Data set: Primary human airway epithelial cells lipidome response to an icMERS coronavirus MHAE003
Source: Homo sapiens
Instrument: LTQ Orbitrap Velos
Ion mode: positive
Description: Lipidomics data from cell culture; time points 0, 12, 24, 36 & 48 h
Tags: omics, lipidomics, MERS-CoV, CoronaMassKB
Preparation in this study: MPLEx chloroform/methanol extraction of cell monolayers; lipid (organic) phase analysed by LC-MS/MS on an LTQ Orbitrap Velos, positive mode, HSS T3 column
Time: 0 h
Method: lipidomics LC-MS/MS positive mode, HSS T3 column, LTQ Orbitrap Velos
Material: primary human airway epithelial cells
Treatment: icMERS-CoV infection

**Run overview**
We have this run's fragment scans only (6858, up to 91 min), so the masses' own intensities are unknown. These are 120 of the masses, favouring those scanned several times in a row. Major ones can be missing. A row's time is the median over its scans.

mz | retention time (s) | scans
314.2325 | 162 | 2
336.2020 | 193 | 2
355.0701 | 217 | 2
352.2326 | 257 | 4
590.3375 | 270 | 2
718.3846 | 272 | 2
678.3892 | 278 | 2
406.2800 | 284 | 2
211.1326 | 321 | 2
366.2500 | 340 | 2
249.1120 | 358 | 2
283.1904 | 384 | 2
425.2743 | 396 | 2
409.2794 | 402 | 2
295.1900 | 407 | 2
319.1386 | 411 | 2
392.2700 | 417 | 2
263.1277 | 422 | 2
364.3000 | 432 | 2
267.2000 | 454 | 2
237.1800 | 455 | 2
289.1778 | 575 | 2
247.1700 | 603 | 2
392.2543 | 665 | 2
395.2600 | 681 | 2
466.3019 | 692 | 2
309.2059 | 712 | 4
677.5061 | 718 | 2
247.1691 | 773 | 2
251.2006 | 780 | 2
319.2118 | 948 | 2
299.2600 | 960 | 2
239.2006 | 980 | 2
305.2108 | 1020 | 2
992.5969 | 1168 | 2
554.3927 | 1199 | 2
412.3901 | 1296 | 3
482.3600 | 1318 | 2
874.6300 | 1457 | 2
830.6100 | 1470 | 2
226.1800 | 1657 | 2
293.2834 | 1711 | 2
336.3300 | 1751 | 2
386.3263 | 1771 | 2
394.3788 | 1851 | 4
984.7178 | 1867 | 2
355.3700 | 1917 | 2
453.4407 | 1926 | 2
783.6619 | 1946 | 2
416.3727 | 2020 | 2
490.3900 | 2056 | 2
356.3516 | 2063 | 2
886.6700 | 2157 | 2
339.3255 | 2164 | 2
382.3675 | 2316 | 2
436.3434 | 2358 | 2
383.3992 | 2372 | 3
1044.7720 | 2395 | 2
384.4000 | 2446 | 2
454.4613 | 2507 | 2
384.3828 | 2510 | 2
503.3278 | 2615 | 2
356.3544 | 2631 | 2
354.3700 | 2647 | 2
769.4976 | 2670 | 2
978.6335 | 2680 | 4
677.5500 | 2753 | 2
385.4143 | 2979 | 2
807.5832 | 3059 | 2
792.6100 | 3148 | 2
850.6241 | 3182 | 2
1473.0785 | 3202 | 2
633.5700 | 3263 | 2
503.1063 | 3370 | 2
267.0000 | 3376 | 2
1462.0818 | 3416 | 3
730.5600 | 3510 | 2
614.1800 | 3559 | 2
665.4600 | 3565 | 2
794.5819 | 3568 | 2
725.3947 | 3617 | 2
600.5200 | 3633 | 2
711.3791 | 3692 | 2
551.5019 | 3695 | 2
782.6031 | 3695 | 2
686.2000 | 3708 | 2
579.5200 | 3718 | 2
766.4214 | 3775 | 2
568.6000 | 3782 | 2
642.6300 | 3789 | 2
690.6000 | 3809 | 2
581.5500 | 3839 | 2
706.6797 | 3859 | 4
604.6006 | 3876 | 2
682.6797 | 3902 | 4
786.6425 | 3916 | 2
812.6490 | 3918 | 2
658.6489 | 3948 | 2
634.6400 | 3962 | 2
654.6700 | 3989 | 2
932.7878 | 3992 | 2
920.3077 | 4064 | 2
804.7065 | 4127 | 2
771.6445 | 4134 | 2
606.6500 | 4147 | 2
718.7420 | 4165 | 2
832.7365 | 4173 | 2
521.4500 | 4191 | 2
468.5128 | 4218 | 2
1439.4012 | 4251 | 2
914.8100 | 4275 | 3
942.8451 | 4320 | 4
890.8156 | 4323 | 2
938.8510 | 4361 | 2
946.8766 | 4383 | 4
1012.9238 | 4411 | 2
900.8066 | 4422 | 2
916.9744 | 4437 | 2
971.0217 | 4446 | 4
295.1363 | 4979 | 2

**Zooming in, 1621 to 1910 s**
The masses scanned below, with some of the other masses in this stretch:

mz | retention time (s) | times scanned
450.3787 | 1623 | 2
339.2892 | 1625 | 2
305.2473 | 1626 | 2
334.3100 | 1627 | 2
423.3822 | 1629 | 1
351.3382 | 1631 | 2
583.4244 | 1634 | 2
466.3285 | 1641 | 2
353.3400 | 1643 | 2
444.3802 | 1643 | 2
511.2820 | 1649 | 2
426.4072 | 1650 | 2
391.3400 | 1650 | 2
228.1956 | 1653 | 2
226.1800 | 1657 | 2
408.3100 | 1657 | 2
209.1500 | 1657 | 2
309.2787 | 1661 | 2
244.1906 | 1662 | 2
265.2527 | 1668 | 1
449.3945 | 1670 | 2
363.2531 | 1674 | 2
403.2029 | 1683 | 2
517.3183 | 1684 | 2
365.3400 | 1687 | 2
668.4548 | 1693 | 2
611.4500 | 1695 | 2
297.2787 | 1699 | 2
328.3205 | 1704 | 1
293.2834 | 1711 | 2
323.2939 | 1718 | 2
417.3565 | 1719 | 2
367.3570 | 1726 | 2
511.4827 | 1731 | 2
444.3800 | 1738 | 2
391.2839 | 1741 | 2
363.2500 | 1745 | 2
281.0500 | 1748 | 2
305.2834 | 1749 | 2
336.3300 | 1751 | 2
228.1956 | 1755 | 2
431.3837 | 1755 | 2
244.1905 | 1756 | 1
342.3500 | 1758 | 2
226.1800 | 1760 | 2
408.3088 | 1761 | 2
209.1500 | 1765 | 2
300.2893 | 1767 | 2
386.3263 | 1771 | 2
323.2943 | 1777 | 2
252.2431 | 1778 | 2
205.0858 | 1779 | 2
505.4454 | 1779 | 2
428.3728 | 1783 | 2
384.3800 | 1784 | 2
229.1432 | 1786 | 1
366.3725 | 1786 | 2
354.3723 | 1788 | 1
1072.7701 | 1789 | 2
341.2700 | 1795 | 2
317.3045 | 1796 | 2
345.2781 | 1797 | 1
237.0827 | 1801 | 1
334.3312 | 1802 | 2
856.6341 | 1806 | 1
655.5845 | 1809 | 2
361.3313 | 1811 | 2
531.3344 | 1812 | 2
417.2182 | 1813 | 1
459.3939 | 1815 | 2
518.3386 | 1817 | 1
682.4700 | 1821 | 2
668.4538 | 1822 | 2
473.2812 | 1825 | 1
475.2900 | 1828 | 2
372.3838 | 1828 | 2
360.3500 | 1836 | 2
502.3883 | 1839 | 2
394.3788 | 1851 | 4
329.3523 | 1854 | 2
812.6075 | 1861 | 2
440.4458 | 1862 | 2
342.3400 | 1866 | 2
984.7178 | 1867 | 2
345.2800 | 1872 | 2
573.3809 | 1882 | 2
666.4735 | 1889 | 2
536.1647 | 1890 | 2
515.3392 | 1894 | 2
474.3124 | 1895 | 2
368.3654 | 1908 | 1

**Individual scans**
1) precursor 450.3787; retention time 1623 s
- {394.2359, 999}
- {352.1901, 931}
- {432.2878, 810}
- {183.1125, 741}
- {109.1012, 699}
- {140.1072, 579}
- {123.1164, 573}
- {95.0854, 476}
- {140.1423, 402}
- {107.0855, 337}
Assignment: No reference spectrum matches. Formula: undetermined. Small ions: 140.1423 C9H18N+, 140.1072 C8H14NO+, 123.1164 C9H15+, 109.1012 C8H13+, 107.0855 C8H11+, 95.0854 C7H11+.

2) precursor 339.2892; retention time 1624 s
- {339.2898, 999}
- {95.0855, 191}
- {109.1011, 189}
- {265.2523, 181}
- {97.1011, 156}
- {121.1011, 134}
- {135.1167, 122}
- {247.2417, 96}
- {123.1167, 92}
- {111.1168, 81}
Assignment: Likely formula C21H40O4 ([M+H-H2O]+, ion C21H39O3+). (p = 0.84).
Peak assignments: 95.0855 C7H11+; 97.1011 C7H13+; 109.1011 C8H13+; 111.1168 C8H15+; 121.1011 C9H13+; 123.1167 C9H15+; 135.1167 C10H15+; 247.2417 C18H31+ loss of C3H8O3; 265.2523 C18H33O+ loss of C3H6O2; 339.2898 precursor

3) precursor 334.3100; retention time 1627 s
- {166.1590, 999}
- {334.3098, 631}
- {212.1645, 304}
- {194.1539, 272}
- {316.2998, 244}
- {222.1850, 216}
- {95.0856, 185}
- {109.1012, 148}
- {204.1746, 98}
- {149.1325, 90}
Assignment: Composition C22H40NO+; not identified further. (p = 0.97).
Peak assignments: 95.0856 C7H11+; 109.1012 C8H13+; 149.1325 C11H17+ loss of C11H23NO; 166.1590 C11H20N+ loss of C11H20O; 194.1539 C12H20NO+ loss of C10H20; 204.1746 C14H22N+ loss of C8H18O; 222.1850 C14H24NO+ loss of C8H16; 316.2998 C22H38N+ loss of H2O; 334.3098 precursor

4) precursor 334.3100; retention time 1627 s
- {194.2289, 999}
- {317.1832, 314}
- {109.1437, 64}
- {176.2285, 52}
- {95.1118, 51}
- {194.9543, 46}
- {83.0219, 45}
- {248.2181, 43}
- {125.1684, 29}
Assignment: Composition C22H40NO+; not identified further. A better scan would help confirm this. Much of the strong signal is not assigned to this ion.

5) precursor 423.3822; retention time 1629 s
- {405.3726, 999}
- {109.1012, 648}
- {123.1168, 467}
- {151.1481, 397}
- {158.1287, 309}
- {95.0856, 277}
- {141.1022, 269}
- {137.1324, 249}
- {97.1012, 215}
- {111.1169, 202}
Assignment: Composition C27H51O3+; not identified further. (p = 0.93).
Peak assignments: 95.0856 C7H11+; 97.1012 C7H13+; 109.1012 C8H13+; 111.1169 C8H15+; 123.1168 C9H15+; 137.1324 C10H17+; 151.1481 C11H19+; 405.3726 C27H49O2+ loss of H2O

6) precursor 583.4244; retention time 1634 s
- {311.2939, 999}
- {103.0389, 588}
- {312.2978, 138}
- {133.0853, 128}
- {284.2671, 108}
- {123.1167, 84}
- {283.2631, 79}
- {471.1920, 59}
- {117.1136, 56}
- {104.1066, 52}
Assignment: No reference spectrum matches. Formula: undetermined. Small ions: 123.1167 C9H15+, 117.1136 C4H13N4+, 104.1066 C5H14NO+, 103.0389 C4H7O3+.

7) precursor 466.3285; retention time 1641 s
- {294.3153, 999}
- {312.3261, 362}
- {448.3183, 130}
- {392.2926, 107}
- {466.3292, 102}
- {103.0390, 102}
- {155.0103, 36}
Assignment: Likely formula C23H48NO6P ([M+H]+, ion C23H49NO6P+). (p = 0.97).
Peak assignments: 103.0390 C4H7O3+; 294.3153 C20H40N+ loss of C3H9O6P; 312.3261 C20H42NO+ loss of C3H7O5P; 392.2926 C20H43NO4P+ loss of C3H6O2; 448.3183 C23H47NO5P+ loss of H2O; 466.3292 precursor

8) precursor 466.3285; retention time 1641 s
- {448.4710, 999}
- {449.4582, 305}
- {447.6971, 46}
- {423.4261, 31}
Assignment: Composition C23H49NO6P+; not identified further. A better scan would help confirm this. Much of the strong signal is not assigned to this ion.

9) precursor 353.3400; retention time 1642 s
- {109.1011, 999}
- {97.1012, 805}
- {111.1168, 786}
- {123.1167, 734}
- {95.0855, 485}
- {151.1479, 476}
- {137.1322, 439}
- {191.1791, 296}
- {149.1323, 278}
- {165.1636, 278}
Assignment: Likely formula C23H44O2 ([M+H]+, ion C23H45O2+). (p = 0.91).
Peak assignments: 95.0855 C7H11+; 97.1012 C7H13+; 109.1011 C8H13+; 111.1168 C8H15+; 123.1167 C9H15+; 137.1322 C10H17+; 149.1323 C11H17+; 151.1479 C11H19+; 165.1636 C12H21+ loss of C11H24O2; 191.1791 C14H23+

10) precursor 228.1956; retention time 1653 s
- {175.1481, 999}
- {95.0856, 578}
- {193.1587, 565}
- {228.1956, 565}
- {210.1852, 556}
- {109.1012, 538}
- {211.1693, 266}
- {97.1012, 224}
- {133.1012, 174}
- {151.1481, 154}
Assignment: Composition C13H26NO2+; not identified further. (p = 1.00). Class: Fatty Acyls.
Peak assignments: 95.0856 C7H11+ loss of C6H15NO2; 97.1012 C7H13+ loss of C6H13NO2; 109.1012 C8H13+ loss of C5H13NO2; 133.1012 C10H13+; 151.1481 C11H19+ loss of C2H7NO2; 175.1481 C13H19+ loss of 2 H2O + NH3; 193.1587 C13H21O+ loss of H2O + NH3; 210.1852 C13H24NO+ loss of H2O; 211.1693 C13H23O2+ loss of NH3; 228.1956 precursor

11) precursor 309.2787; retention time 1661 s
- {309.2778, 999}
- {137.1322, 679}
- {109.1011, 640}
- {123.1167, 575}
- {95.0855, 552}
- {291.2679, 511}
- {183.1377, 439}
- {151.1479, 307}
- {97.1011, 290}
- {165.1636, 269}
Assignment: Composition C20H37O2+; not identified further. (p = 1.00).
Peak assignments: 95.0855 C7H11+; 97.1011 C7H13+; 109.1011 C8H13+; 123.1167 C9H15+ loss of C11H22O2; 137.1322 C10H17+ loss of C10H20O2; 151.1479 C11H19+ loss of C9H18O2; 165.1636 C12H21+ loss of C8H16O2; 183.1377 C11H19O2+ loss of C9H18; 291.2679 C20H35O+ loss of H2O; 309.2778 precursor

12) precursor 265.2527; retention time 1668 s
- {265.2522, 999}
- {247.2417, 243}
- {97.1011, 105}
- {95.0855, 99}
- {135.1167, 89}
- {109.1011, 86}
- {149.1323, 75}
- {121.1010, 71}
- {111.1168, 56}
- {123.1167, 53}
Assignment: Composition C18H33O+; not identified further. (p = 1.00).
Peak assignments: 95.0855 C7H11+ loss of C11H22O; 97.1011 C7H13+ loss of C11H20O; 109.1011 C8H13+ loss of C10H20O; 111.1168 C8H15+ loss of C10H18O; 121.1010 C9H13+ loss of C9H20O; 123.1167 C9H15+ loss of C9H18O; 135.1167 C10H15+ loss of C8H18O; 149.1323 C11H17+ loss of C7H16O; 247.2417 C18H31+ loss of H2O; 265.2522 precursor

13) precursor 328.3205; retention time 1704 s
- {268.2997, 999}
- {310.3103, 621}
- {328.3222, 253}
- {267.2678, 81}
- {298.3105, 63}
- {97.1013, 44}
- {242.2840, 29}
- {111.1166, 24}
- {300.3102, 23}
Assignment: Likely formula C20H41NO2 ([M+H]+, ion C20H42NO2+). (p = 0.86).
Possible structures for C20H41NO2 [M+H]+ (probability): N-[(2S,3R)-3-hydroxyoctadecan-2-yl]acetamide, CCCCCCCCCCCCCCCC(O)C(C)NC(C)=O (0.10); N-(18-hydroxyoctadecyl)acetamide, CC(=O)NCCCCCCCCCCCCCCCCCCO (0.07); NAE 18:0, CCCCCCCCCCCCCCCCCC(=O)NCCO (0.04); none of these (0.79)
Peak assignments: 97.1013 C7H13+; 267.2678 C18H35O+ loss of C2H7NO; 268.2997 C18H38N+ loss of C2H4O2; 298.3105 C19H40NO+ loss of CH2O; 310.3103 C20H40NO+ loss of H2O; 328.3222 precursor

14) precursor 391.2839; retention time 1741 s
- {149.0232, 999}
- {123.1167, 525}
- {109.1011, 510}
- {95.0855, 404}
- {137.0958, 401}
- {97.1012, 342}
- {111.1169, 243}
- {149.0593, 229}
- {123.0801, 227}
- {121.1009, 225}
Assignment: Likely formula C24H38O4 ([M+H]+, ion C24H39O4+). (p = 0.94).
Peak assignments: 95.0855 C7H11+; 97.1012 C7H13+; 109.1011 C8H13+; 111.1169 C8H15+; 121.1009 C9H13+; 123.0801 C8H11O+; 123.1167 C9H15+; 137.0958 C9H13O+; 149.0232 C8H5O3+; 149.0593 C9H9O2+

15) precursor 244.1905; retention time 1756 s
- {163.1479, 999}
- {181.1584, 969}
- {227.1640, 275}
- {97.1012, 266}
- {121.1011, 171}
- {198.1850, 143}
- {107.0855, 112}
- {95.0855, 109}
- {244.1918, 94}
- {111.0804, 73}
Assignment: Composition C13H26NO3+; not identified further. (p = 1.00).
Peak assignments: 95.0855 C7H11+ loss of C6H15NO3; 97.1012 C7H13+ loss of C6H13NO3; 107.0855 C8H11+; 111.0804 C7H11O+ loss of C6H15NO2; 121.1011 C9H13+; 163.1479 C12H19+; 181.1584 C12H21O+ loss of CH5NO2; 198.1850 C12H24NO+ loss of CH2O2; 227.1640 C13H23O3+ loss of NH3; 244.1918 precursor

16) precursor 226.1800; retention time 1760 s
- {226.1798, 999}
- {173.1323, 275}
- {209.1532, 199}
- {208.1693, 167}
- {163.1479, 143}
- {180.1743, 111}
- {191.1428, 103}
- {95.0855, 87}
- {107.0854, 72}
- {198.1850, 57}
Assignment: Composition C13H24NO2+; not identified further. (p = 1.00).
Peak assignments: 95.0855 C7H11+ loss of C6H13NO2; 107.0854 C8H11+ loss of C5H13NO2; 163.1479 C12H19+ loss of CH5NO2; 173.1323 C13H17+ loss of 2 H2O + NH3; 180.1743 C12H22N+ loss of CH2O2; 191.1428 C13H19O+ loss of H2O + NH3; 198.1850 C12H24NO+ loss of CO; 208.1693 C13H22NO+ loss of H2O; 209.1532 C13H21O2+ loss of NH3; 226.1798 precursor

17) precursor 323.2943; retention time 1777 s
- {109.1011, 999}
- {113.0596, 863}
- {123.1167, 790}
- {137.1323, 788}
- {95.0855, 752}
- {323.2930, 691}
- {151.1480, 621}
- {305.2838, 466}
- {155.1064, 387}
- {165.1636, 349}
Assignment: Likely formula C21H38O2 ([M+H]+, ion C21H39O2+). (p = 0.81).
Possible structures for C21H38O2 [M+H]+ (probability): 3-Hexadecyl-5-methylfuran-2(5H)-one, CCCCCCCCCCCCCCCCC1=CC(C)OC1=O (0.16); none of these (0.84)
Peak assignments: 95.0855 C7H11+; 109.1011 C8H13+; 113.0596 C6H9O2+; 123.1167 C9H15+; 137.1323 C10H17+ loss of C11H22O2; 151.1480 C11H19+ loss of C10H20O2; 155.1064 C9H15O2+ loss of C12H24; 165.1636 C12H21+ loss of C9H18O2; 305.2838 C21H37O+ loss of H2O; 323.2930 precursor

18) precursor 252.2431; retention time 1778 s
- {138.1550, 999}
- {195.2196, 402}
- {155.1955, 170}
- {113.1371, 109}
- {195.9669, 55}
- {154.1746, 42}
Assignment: Composition C15H30N3+; not identified further. A better scan would help confirm this. Much of the strong signal is not assigned to this ion.

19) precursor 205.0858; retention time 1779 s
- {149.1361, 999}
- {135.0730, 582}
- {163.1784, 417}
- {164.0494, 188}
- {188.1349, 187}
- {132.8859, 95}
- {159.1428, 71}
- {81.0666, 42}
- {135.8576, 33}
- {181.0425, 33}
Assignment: Best ion formula, uncertain: C12H13O3+. A better scan would help confirm this. Much of the strong signal is not assigned to this ion.

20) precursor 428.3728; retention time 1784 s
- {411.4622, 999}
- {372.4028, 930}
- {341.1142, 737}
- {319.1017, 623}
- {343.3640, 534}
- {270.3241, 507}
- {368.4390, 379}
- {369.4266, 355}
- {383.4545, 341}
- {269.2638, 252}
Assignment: Best ion formula, uncertain: C25H50NO4+. Much of the strong signal is not assigned to this ion.

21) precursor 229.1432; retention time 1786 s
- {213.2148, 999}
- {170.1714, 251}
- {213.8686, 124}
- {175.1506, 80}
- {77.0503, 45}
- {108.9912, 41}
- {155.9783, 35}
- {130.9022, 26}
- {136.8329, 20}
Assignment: Best ion formula, uncertain: C12H21O4+. A better scan would help confirm this. Much of the strong signal is not assigned to this ion.

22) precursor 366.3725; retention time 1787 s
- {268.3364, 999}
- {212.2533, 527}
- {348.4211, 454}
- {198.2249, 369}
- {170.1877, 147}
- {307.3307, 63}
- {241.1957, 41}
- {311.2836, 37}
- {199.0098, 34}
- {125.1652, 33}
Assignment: Composition C24H48NO+; not identified further. A better scan would help confirm this. Much of the strong signal is not assigned to this ion.

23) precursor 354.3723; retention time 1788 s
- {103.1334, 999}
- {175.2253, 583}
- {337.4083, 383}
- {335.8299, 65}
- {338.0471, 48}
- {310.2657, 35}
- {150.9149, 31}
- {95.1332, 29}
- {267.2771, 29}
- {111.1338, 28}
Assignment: Best ion formula, uncertain: C23H48NO+. A better scan would help confirm this. Much of the strong signal is not assigned to this ion.

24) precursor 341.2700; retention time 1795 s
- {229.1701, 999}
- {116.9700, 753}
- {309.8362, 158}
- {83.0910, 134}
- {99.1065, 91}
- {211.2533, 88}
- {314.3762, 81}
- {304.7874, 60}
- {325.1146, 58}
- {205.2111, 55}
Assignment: Best ion formula, uncertain: C20H37O4+. A better scan would help confirm this. Much of the strong signal is not assigned to this ion.

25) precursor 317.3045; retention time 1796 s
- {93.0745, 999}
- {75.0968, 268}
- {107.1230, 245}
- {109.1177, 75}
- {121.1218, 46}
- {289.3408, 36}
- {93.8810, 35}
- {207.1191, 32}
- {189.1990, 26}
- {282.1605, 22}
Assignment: Composition C19H41O3+; not identified further. A better scan would help confirm this. Much of the strong signal is not assigned to this ion.

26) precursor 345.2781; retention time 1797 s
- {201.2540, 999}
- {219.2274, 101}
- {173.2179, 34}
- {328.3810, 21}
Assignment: Best ion formula, uncertain: C23H37O2+. A better scan would help confirm this. Much of the strong signal is not assigned to this ion.

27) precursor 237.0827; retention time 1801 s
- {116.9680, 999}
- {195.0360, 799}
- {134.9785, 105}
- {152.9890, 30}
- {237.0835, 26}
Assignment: Likely inorganic or metal-containing ion. (p = 0.93)

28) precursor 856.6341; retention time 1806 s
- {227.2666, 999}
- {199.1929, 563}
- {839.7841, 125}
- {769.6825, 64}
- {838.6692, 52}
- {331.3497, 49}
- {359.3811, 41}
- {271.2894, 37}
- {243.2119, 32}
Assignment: Best ion formula, uncertain: C44H90NO14+. A better scan would help confirm this. Much of the strong signal is not assigned to this ion.

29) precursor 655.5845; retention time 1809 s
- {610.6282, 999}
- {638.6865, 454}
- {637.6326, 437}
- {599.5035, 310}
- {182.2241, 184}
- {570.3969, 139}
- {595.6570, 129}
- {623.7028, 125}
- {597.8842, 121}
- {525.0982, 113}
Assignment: Likely inorganic or metal-containing ion. (p = 0.65)

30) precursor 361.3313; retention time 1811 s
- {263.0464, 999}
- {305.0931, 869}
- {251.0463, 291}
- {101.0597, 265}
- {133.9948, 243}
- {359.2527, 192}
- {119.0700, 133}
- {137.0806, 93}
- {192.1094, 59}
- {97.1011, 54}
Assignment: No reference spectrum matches. Formula: undetermined. Small ions: 119.0700 C5H11O3+, 97.1011 C7H13+.

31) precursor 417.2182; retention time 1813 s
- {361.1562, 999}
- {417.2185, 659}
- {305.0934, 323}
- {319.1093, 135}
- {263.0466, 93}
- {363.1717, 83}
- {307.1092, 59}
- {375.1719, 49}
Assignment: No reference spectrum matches. Candidate ion formulas, none certain: C24H34O4P+ 0.36. Losses from the precursor: C4H8 to 361.1562.

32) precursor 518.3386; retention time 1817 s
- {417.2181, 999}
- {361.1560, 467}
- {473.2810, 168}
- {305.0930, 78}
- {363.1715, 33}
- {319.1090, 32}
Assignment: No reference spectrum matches. Candidate ion formulas, none certain: C30H49NO4P+ 0.35. Losses from the precursor: C2H7N to 473.2810.

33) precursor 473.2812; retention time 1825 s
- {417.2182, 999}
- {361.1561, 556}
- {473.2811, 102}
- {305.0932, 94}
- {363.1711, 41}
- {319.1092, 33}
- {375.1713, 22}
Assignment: Likely formula C28H41O4P ([M+H]+, ion C28H42O4P+). (p = 0.92). Class: Organic phosphoric acids and derivatives.
Possible structures for C28H41O4P [M+H]+ (probability): CC(C)(C)c1cc2c(c(C(C)(C)C)c1)OP(=O)(O)Oc1c-2cc(C(C)(C)C)cc1C(C)(C)C (0.49); CCCc1cc2c(c(C(C)(C)C)c1)OP(=O)(O)Oc1c(cc(CCC)cc1C(C)(C)C)CC2 (0.03); none of these (0.48)
Peak assignments: 305.0932 C16H18O4P+ loss of C12H24; 361.1561 C20H26O4P+ loss of C8H16; 363.1711 C20H28O4P+ loss of C8H14; 417.2182 C24H34O4P+ loss of C4H8; 473.2811 precursor

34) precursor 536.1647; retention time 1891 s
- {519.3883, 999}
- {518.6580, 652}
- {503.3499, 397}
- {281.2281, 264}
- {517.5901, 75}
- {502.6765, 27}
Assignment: Likely siloxane background ion. A better scan would help confirm this. (p = 0.93)

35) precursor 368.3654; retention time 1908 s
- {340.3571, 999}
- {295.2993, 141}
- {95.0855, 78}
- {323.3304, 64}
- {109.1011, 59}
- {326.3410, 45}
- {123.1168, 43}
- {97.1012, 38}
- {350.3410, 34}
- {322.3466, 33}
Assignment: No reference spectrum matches. Formula: undetermined. Small ions: 109.1011 C8H13+, 95.0855 C7H11+.

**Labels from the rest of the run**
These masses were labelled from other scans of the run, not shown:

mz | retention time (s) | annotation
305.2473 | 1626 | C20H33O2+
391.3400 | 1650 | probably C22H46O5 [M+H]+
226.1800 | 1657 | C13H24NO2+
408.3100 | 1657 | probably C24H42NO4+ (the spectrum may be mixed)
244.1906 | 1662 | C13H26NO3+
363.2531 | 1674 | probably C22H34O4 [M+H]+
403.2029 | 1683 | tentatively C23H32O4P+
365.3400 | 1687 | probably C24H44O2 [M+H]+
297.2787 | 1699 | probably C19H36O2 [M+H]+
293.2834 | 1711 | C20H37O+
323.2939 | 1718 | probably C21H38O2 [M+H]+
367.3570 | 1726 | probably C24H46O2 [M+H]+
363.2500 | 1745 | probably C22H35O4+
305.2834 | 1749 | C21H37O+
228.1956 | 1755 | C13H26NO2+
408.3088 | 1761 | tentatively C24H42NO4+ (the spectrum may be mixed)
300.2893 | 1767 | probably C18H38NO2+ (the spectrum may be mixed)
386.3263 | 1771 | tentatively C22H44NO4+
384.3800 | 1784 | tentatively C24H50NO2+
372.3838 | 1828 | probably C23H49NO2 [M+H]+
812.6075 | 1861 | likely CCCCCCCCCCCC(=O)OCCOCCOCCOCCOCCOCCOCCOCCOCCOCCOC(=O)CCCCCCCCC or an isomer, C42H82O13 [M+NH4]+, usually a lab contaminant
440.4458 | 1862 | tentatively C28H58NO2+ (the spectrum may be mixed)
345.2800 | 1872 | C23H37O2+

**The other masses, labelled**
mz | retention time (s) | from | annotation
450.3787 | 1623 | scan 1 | unknown
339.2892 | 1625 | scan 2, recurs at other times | probably C21H40O4 [M+H-H2O]+ (perhaps background, or a peak's tail)
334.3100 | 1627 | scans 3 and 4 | C22H40NO+
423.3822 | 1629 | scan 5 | C27H51O3+
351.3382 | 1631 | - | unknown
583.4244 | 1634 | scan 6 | unknown
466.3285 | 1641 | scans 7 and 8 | probably C23H48NO6P [M+H]+
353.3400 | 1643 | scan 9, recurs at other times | probably C23H44O2 [M+H]+ (perhaps background, or a peak's tail)
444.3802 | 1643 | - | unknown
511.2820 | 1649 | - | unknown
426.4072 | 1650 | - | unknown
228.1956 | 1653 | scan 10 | C13H26NO2+
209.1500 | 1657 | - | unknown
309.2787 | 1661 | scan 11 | C20H37O2+
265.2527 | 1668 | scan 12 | C18H33O+
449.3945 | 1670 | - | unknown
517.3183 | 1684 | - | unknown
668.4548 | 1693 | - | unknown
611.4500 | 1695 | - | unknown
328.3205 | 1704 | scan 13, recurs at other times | probably C20H41NO2 [M+H]+ (perhaps background, or a peak's tail)
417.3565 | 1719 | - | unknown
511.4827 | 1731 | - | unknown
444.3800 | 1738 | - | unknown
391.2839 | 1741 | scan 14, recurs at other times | probably C24H38O4 [M+H]+ (perhaps background, or a peak's tail)
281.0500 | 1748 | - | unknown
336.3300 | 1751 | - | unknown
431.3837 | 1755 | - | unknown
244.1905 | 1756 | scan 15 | C13H26NO3+
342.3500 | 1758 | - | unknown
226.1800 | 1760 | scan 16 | C13H24NO2+
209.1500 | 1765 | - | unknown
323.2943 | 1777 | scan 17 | probably C21H38O2 [M+H]+
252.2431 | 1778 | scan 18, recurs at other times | probably C15H30N3+ (the spectrum may be mixed) (perhaps background, or a peak's tail)
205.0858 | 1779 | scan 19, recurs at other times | tentatively C12H13O3+ (the spectrum may be mixed) (perhaps background, or a peak's tail)
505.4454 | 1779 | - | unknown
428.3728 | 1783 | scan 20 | tentatively C25H50NO4+ (the spectrum may be mixed)
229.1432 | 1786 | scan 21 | tentatively C12H21O4+ (the spectrum may be mixed)
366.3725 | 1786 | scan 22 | probably C24H48NO+ (the spectrum may be mixed)
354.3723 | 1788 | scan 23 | tentatively C23H48NO+ (the spectrum may be mixed)
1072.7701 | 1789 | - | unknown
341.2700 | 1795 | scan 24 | tentatively C20H37O4+ (the spectrum may be mixed)
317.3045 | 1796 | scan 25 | probably C19H41O3+ (the spectrum may be mixed)
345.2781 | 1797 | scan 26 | tentatively C23H37O2+ (the spectrum may be mixed)
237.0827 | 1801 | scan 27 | probably an inorganic or metal-containing ion
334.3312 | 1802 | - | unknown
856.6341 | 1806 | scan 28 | tentatively C44H90NO14+ (the spectrum may be mixed)
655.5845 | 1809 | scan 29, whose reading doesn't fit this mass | unknown
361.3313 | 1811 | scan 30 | unknown
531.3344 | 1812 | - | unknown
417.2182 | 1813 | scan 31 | unknown
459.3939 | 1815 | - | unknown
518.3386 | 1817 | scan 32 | unknown
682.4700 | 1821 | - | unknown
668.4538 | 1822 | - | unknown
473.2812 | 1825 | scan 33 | probably C28H41O4P [M+H]+
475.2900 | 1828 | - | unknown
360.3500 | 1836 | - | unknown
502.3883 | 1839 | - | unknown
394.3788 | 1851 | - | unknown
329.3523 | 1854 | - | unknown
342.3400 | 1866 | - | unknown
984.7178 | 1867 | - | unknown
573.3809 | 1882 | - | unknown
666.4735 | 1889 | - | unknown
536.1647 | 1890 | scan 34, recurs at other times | probably a siloxane background ion (perhaps background, or a peak's tail)
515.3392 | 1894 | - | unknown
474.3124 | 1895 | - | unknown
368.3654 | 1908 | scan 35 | unknown